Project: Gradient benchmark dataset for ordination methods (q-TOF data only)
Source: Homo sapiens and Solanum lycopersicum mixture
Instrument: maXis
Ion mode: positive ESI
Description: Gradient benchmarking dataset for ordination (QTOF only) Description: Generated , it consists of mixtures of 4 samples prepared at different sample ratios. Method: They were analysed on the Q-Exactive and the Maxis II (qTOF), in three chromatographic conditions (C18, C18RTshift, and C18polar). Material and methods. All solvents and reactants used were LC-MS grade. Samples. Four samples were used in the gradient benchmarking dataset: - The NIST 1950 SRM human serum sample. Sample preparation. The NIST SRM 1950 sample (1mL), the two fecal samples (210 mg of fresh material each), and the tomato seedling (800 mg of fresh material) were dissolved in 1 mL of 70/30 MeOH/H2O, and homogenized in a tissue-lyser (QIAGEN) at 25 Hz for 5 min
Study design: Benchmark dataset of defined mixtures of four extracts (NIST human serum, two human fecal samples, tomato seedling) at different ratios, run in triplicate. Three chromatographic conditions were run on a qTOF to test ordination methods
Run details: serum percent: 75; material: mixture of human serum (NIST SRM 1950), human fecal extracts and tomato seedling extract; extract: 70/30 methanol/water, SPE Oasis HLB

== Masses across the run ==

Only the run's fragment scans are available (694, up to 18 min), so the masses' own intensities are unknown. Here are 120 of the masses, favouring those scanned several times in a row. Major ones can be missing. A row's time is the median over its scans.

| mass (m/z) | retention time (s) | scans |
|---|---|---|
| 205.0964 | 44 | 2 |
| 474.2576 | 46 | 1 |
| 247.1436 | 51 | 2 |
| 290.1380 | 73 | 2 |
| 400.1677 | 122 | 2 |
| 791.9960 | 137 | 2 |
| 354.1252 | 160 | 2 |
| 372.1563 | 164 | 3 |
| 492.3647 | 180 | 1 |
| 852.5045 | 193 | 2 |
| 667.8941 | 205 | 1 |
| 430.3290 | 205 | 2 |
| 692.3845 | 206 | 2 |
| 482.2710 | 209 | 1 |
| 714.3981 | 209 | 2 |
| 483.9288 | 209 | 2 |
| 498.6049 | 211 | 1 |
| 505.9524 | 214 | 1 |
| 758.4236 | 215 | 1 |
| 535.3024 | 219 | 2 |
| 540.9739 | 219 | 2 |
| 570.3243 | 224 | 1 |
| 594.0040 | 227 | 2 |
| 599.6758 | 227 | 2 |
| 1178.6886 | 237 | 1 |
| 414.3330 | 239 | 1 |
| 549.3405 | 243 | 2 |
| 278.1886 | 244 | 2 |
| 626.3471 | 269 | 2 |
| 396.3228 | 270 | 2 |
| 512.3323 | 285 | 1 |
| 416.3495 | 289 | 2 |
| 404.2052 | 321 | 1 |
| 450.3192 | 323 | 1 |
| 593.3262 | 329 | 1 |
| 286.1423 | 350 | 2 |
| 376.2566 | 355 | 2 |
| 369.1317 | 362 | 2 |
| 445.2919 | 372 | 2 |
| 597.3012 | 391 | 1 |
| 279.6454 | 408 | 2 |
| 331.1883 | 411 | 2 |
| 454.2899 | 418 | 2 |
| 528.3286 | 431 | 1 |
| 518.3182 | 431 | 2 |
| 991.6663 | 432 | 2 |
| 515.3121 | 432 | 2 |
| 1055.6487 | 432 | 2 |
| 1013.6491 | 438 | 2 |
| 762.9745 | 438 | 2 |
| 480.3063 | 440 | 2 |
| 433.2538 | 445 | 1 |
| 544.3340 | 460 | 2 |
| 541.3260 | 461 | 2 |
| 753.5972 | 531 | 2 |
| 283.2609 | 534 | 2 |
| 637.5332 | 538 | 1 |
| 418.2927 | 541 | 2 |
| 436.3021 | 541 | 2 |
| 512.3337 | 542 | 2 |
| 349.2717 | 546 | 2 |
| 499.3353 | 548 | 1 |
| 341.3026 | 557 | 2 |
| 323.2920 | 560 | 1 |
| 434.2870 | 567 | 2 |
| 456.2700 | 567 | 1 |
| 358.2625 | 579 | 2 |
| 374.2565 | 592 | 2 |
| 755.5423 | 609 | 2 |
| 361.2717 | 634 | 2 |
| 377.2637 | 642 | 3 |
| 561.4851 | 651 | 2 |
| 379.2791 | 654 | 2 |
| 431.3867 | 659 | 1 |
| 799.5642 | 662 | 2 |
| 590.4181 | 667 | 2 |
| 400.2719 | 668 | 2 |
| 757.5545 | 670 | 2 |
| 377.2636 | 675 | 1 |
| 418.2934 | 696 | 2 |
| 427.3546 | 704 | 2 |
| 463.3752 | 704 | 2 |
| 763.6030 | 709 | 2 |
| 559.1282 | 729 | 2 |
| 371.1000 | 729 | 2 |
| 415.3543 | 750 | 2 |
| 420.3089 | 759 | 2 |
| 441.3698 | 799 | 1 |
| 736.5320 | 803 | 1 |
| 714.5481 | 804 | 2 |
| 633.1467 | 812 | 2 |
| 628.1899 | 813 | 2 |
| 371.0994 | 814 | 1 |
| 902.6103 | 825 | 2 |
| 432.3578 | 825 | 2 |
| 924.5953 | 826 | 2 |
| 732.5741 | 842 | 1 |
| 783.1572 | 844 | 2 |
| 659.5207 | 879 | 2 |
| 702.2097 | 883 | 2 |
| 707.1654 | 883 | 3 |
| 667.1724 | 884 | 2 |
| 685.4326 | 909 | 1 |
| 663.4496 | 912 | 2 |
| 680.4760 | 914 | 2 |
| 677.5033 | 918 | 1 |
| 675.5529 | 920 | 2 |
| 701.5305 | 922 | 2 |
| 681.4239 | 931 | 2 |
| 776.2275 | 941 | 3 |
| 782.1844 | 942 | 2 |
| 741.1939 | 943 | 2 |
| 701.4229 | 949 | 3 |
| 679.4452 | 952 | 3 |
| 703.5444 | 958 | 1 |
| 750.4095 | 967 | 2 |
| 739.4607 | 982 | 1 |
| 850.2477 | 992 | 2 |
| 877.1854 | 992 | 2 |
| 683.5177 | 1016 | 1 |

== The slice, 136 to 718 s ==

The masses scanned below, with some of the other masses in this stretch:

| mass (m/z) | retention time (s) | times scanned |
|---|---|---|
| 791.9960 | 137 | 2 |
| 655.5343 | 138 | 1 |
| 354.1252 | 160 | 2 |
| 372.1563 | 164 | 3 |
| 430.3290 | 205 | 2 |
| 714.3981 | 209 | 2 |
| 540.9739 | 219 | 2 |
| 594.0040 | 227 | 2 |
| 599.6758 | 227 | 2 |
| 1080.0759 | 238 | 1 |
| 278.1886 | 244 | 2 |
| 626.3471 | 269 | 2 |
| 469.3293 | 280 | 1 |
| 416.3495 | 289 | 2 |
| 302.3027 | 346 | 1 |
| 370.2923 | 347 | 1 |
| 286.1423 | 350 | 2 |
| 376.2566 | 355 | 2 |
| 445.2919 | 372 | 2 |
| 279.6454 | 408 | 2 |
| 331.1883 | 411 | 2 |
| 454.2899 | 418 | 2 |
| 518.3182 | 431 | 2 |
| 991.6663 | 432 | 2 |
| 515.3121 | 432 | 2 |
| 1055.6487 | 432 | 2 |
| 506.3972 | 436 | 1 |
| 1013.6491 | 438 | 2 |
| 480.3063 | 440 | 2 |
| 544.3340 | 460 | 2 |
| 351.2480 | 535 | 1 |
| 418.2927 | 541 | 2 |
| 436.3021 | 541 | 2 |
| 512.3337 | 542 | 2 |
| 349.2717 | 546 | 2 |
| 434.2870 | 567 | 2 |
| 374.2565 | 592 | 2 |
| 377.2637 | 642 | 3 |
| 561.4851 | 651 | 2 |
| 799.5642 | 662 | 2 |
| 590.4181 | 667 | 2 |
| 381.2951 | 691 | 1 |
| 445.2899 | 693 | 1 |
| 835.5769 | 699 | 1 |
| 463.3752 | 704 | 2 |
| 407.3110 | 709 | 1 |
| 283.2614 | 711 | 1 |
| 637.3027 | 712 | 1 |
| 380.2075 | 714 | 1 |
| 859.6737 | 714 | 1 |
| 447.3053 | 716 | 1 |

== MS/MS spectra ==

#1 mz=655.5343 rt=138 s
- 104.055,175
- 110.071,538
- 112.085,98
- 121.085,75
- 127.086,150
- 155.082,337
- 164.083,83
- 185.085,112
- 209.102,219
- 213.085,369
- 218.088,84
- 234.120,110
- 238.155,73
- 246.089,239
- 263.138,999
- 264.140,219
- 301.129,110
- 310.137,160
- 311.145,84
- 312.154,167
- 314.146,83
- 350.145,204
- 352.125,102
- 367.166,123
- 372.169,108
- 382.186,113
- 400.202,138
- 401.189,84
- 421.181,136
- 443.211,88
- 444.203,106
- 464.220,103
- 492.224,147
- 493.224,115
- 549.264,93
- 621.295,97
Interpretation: Fragments with one fitting formula: 155.082 C7H11N2O2+, 121.085 C5H13O3+, 110.071 C5H8N3+. Often a marker: 110.071 (histidine immonium); isomers are possible.

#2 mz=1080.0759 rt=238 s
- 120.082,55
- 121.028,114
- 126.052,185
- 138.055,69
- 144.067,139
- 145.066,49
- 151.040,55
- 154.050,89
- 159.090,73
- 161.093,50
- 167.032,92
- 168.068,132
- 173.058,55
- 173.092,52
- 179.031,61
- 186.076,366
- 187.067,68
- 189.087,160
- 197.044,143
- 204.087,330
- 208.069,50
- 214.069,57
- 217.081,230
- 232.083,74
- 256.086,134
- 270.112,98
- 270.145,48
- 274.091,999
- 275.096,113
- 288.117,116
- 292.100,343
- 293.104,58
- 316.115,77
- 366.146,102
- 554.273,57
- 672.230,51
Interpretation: Fragments with one fitting formula: 173.092 C7H13N2O3+, 154.050 C7H8NO3+, 138.055 C7H8NO2+.

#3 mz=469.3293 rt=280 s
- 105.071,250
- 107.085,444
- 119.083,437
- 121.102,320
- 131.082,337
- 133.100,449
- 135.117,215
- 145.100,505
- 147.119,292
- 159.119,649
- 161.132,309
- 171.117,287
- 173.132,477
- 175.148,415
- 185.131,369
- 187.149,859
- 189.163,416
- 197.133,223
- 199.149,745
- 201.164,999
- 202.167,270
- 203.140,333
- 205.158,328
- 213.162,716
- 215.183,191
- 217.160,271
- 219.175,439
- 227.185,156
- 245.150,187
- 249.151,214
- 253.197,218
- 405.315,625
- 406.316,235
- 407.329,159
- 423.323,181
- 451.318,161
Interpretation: Ion formula C30H45O4+; adduct and structure open.

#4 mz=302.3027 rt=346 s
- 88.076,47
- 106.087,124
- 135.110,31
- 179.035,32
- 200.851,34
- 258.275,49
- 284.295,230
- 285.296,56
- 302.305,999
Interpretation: Ion formula C18H40NO2+; adduct and structure open. Estimated probability 1.00.
Fragment ions:
- 284.295 C18H38NO+ (H2O lost)
- 302.305 C18H40NO2+ (precursor)

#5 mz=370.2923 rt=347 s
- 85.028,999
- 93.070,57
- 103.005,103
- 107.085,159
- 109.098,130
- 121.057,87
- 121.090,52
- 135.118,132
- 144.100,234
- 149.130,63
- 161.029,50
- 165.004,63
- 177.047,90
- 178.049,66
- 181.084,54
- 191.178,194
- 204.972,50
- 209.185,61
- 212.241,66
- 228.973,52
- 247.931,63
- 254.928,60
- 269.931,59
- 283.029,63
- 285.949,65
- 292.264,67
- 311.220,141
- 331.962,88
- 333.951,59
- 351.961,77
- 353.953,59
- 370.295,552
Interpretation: Ion formula C21H40NO4+; adduct and structure open. Estimated probability 0.99.
Fragment ions:
- 85.028 C4H5O2+
- 93.070 C7H9+
- 107.085 C8H11+
- 292.264 C19H34NO+ (C2H6O3 lost)
- 311.220 C18H31O4+ (C3H9N lost)
- 370.295 C21H40NO4+ (precursor)

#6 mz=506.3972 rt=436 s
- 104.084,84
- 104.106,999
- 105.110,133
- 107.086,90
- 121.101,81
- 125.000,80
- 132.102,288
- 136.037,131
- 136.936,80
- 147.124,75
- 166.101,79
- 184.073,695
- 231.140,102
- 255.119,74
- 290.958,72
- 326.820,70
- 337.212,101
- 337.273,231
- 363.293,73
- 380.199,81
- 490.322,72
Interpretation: Fragments with one fitting formula: 132.102 C6H14NO2+, 121.101 C9H13+, 107.086 C8H11+, 104.106 C5H14NO+. Often a marker: 104.106 (choline); isomers are possible.

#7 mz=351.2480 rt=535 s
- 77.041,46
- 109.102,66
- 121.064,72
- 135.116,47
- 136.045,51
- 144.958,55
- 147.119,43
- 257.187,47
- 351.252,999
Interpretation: Ion formula C19H36NaO4+; adduct and structure open. Another ion of the same compound would help confirm this. Estimated probability 0.93.
Fragment ions:
- 109.102 C8H13+
- 121.064 C8H9O+
- 135.116 C10H15+
- 351.252 C19H36NaO4+ (precursor)

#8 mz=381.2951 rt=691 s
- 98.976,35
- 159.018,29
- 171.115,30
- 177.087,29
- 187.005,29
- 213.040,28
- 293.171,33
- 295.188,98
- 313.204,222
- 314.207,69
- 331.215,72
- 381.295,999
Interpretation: Ion formula C21H42NaO4+; adduct and structure open. Another ion of the same compound would help confirm this.

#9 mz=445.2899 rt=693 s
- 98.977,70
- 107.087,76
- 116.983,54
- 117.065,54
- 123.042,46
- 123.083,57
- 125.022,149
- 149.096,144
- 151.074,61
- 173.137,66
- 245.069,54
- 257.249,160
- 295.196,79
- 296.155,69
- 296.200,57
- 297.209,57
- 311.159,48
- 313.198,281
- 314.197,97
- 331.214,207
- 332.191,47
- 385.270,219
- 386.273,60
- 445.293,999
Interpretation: Neutral losses: C2H4O2 to 385.270. Fragments with one fitting formula: 149.096 C10H13O+.

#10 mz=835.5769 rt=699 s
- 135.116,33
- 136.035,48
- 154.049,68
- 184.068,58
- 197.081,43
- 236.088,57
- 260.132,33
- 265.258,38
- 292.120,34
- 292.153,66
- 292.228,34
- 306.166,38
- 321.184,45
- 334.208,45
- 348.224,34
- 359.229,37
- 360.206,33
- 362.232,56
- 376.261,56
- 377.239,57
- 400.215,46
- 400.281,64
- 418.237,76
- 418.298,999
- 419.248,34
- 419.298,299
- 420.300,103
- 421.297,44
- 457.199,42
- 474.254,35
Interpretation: Ion C50H79N2O8+, likely [2M+H]+ of C25H39NO4; structure open. Another ion of the same compound would help confirm this. Estimated probability 0.77.
Fragment ions:
- 154.049 C7H8NO3+
- 197.081 C10H13O4+
- 292.153 C16H22NO4+
- 321.184 C22H25O2+
- 362.232 C21H32NO4+
- 376.261 C26H34NO+
- 418.237 C27H32NO3+
- 418.298 C28H38N2O+•
- 419.298 C22H43O7+
- 457.199 C29H29O5+

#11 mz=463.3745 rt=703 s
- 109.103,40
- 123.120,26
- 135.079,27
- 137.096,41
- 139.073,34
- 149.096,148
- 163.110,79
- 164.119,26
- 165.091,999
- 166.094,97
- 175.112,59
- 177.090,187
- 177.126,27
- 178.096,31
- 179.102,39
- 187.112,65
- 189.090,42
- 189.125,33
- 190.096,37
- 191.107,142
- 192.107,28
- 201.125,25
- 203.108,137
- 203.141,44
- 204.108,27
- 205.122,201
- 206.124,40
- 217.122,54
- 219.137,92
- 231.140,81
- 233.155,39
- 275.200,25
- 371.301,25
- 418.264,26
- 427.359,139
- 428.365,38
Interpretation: Tentative composition C29H51O4+. Another ion of the same compound would help confirm this. Estimated probability 0.81.
Fragment ions:
- 137.096 C9H13O+
- 149.096 C10H13O+
- 165.091 C10H13O2+
- 177.090 C11H13O2+
- 189.090 C12H13O2+
- 191.107 C12H15O2+
- 205.122 C13H17O2+
- 217.122 C14H17O2+
- 219.137 C14H19O2+

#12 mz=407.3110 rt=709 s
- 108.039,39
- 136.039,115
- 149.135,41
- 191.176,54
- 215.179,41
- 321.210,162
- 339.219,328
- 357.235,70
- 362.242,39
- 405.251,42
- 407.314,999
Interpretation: Ion formula C23H44NaO4+; adduct and structure open. Another ion of the same compound would help confirm this.

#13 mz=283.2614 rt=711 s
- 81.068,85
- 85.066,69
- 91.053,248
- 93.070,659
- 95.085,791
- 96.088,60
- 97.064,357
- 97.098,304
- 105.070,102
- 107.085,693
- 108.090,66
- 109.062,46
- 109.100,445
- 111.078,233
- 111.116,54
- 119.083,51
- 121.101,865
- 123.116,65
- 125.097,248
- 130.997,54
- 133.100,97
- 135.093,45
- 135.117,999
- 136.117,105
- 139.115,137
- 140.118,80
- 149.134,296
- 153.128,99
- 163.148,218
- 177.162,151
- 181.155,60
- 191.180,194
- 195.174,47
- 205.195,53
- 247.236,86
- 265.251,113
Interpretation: Tentative composition C18H35O2+. This scan alone may not settle the call. Estimated probability 0.83.
Fragment ions:
- 91.053 C7H7+
- 93.070 C7H9+
- 95.085 C7H11+ (C11H24O2 lost)
- 105.070 C8H9+
- 107.085 C8H11+
- 111.116 C8H15+ (C10H20O2 lost)
- 121.101 C9H13+
- 123.116 C9H15+ (C9H20O2 lost)
- 133.100 C10H13+
- 135.117 C10H15+
- 153.128 C10H17O+ (C8H18O lost)
- 195.174 C13H23O+ (C5H12O lost)
- 205.195 C15H25+

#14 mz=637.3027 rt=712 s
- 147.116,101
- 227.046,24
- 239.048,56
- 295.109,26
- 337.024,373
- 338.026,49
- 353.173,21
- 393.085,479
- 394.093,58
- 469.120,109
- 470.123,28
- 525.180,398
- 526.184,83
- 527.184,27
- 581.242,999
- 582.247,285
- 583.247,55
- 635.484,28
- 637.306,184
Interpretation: Tentative composition C33H51O8P2+. Estimated probability 0.58.
Structure candidates for C33H50O8P2 [M+H]+, most likely first:
- CC(C)(C)c1ccc(OP2(=O)OCC3(CO2)COP(=O)(Oc2ccc(C(C)(C)C)cc2C(C)(C)C)OC3)c(C(C)(C)C)c1 0.47
- not listed 0.53
Fragment ions:
- 147.116 C11H15+
- 393.085 C15H23O8P2+
- 525.180 C25H35O8P2+ (C8H16 lost)
- 581.242 C29H43O8P2+ (C4H8 lost)
- 637.306 C33H51O8P2+ (precursor)

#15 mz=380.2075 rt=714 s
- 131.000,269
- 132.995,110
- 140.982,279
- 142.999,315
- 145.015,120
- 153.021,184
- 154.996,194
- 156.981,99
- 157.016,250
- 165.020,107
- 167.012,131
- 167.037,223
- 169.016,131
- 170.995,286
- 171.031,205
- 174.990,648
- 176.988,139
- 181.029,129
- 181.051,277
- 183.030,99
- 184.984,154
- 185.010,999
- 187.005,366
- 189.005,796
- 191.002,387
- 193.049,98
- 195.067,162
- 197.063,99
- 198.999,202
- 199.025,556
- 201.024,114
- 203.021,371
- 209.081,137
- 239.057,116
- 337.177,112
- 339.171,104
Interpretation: Likely metal adduct ion. Estimated probability 0.60.

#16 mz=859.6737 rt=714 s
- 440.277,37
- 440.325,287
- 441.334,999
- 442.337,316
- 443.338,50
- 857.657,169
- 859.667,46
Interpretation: Tentative composition C54H92NaO6+. Estimated probability 0.88. Likely class: Steroids and steroid derivatives.
Fragment ions:
- 440.325 C27H45NaO3+•
- 859.667 C54H92NaO6+ (precursor)

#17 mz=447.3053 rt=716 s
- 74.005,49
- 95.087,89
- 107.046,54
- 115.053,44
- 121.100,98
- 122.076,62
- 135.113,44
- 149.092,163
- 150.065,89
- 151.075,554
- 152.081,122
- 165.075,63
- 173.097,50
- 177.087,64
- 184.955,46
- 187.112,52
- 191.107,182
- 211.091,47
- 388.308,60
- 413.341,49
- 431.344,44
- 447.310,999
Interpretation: Tentative composition C25H44NaO5+. Another ion of the same compound would help confirm this. Estimated probability 0.74.
Fragment ions:
- 107.046 C5H8NaO+
- 121.100 C9H13+
- 151.075 C9H11O2+
- 165.075 C6H13O5+
- 173.097 C12H13O+
- 187.112 C13H15O+
- 191.107 C12H15O2+
- 447.310 C25H44NaO5+ (precursor)

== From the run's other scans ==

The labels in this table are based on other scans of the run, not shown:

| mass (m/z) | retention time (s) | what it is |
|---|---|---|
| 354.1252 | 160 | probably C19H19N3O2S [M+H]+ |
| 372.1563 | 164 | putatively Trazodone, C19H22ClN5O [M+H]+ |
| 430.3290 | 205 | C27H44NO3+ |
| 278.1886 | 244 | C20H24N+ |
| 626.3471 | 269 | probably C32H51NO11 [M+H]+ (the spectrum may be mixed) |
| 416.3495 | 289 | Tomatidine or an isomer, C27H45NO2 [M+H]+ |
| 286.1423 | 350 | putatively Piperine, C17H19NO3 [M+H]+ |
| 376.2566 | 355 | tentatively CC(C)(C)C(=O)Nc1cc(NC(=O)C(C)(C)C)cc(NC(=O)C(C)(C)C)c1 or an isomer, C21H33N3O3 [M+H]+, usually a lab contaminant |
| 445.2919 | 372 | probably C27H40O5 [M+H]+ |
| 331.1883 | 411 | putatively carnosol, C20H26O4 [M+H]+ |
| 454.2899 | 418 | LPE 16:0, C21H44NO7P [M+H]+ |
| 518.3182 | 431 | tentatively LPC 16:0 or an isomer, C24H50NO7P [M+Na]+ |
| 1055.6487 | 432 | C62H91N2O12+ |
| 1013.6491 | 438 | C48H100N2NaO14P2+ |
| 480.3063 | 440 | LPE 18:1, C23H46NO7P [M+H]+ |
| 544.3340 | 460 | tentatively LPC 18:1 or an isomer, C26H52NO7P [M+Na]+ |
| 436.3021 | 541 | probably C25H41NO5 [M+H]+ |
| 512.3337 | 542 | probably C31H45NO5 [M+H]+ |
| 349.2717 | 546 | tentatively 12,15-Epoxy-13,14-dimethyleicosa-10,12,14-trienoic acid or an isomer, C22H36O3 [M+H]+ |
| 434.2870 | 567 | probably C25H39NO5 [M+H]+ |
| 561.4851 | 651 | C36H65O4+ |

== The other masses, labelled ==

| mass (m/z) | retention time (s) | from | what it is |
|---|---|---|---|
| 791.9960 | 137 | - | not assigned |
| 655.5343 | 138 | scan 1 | not assigned |
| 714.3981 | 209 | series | likely an ethoxylated polymer, in a series 44.026 Da apart in neutral mass |
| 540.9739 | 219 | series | likely an ethoxylated polymer, in a series 44.026 Da apart in neutral mass |
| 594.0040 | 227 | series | likely an ethoxylated polymer, in a series 44.026 Da apart in neutral mass |
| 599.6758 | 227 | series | likely an ethoxylated polymer, in a series 44.026 Da apart in neutral mass |
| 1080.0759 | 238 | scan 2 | not assigned |
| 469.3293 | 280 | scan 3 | probably C30H45O4+ |
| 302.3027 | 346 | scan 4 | C18H40NO2+ |
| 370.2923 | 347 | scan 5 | C21H40NO4+ |
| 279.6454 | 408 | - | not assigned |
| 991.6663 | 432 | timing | probably [2M+H]+ of the molecule that gives 518.3182 (tentatively LPC 16:0 or an isomer) |
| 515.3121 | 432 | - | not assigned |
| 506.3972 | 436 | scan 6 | not assigned |
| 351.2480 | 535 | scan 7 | probably C19H36NaO4+ |
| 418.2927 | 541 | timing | probably [M+H-H2O]+ of the molecule that gives 436.3021 (C25H41NO5) |
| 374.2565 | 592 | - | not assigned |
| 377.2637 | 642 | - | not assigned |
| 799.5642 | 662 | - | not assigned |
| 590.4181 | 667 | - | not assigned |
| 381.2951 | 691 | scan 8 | probably C21H42NaO4+ |
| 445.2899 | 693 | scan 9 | not assigned |
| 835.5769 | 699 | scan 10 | probably C25H39NO4 [2M+H]+ |
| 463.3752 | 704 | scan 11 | tentatively C29H51O4+ |
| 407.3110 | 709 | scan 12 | probably C23H44NaO4+ |
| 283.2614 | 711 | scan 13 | tentatively C18H35O2+ |
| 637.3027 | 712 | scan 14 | tentatively C33H51O8P2+ |
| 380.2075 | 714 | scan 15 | probably a metal adduct ion |
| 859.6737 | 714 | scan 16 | tentatively C54H92NaO6+ |
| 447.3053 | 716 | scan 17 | tentatively C25H44NaO5+ |

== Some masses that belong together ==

- At 431 s, 2 masses probably come from one molecule, tentatively LPC 16:0 or an isomer (C24H50NO7P): 518.3182 [M+Na]+ and 991.6663 [2M+H]+.
- At 541 s, 2 masses probably come from one molecule, C25H41NO5: 436.3021 [M+H]+ and 418.2927 [M+H-H2O]+.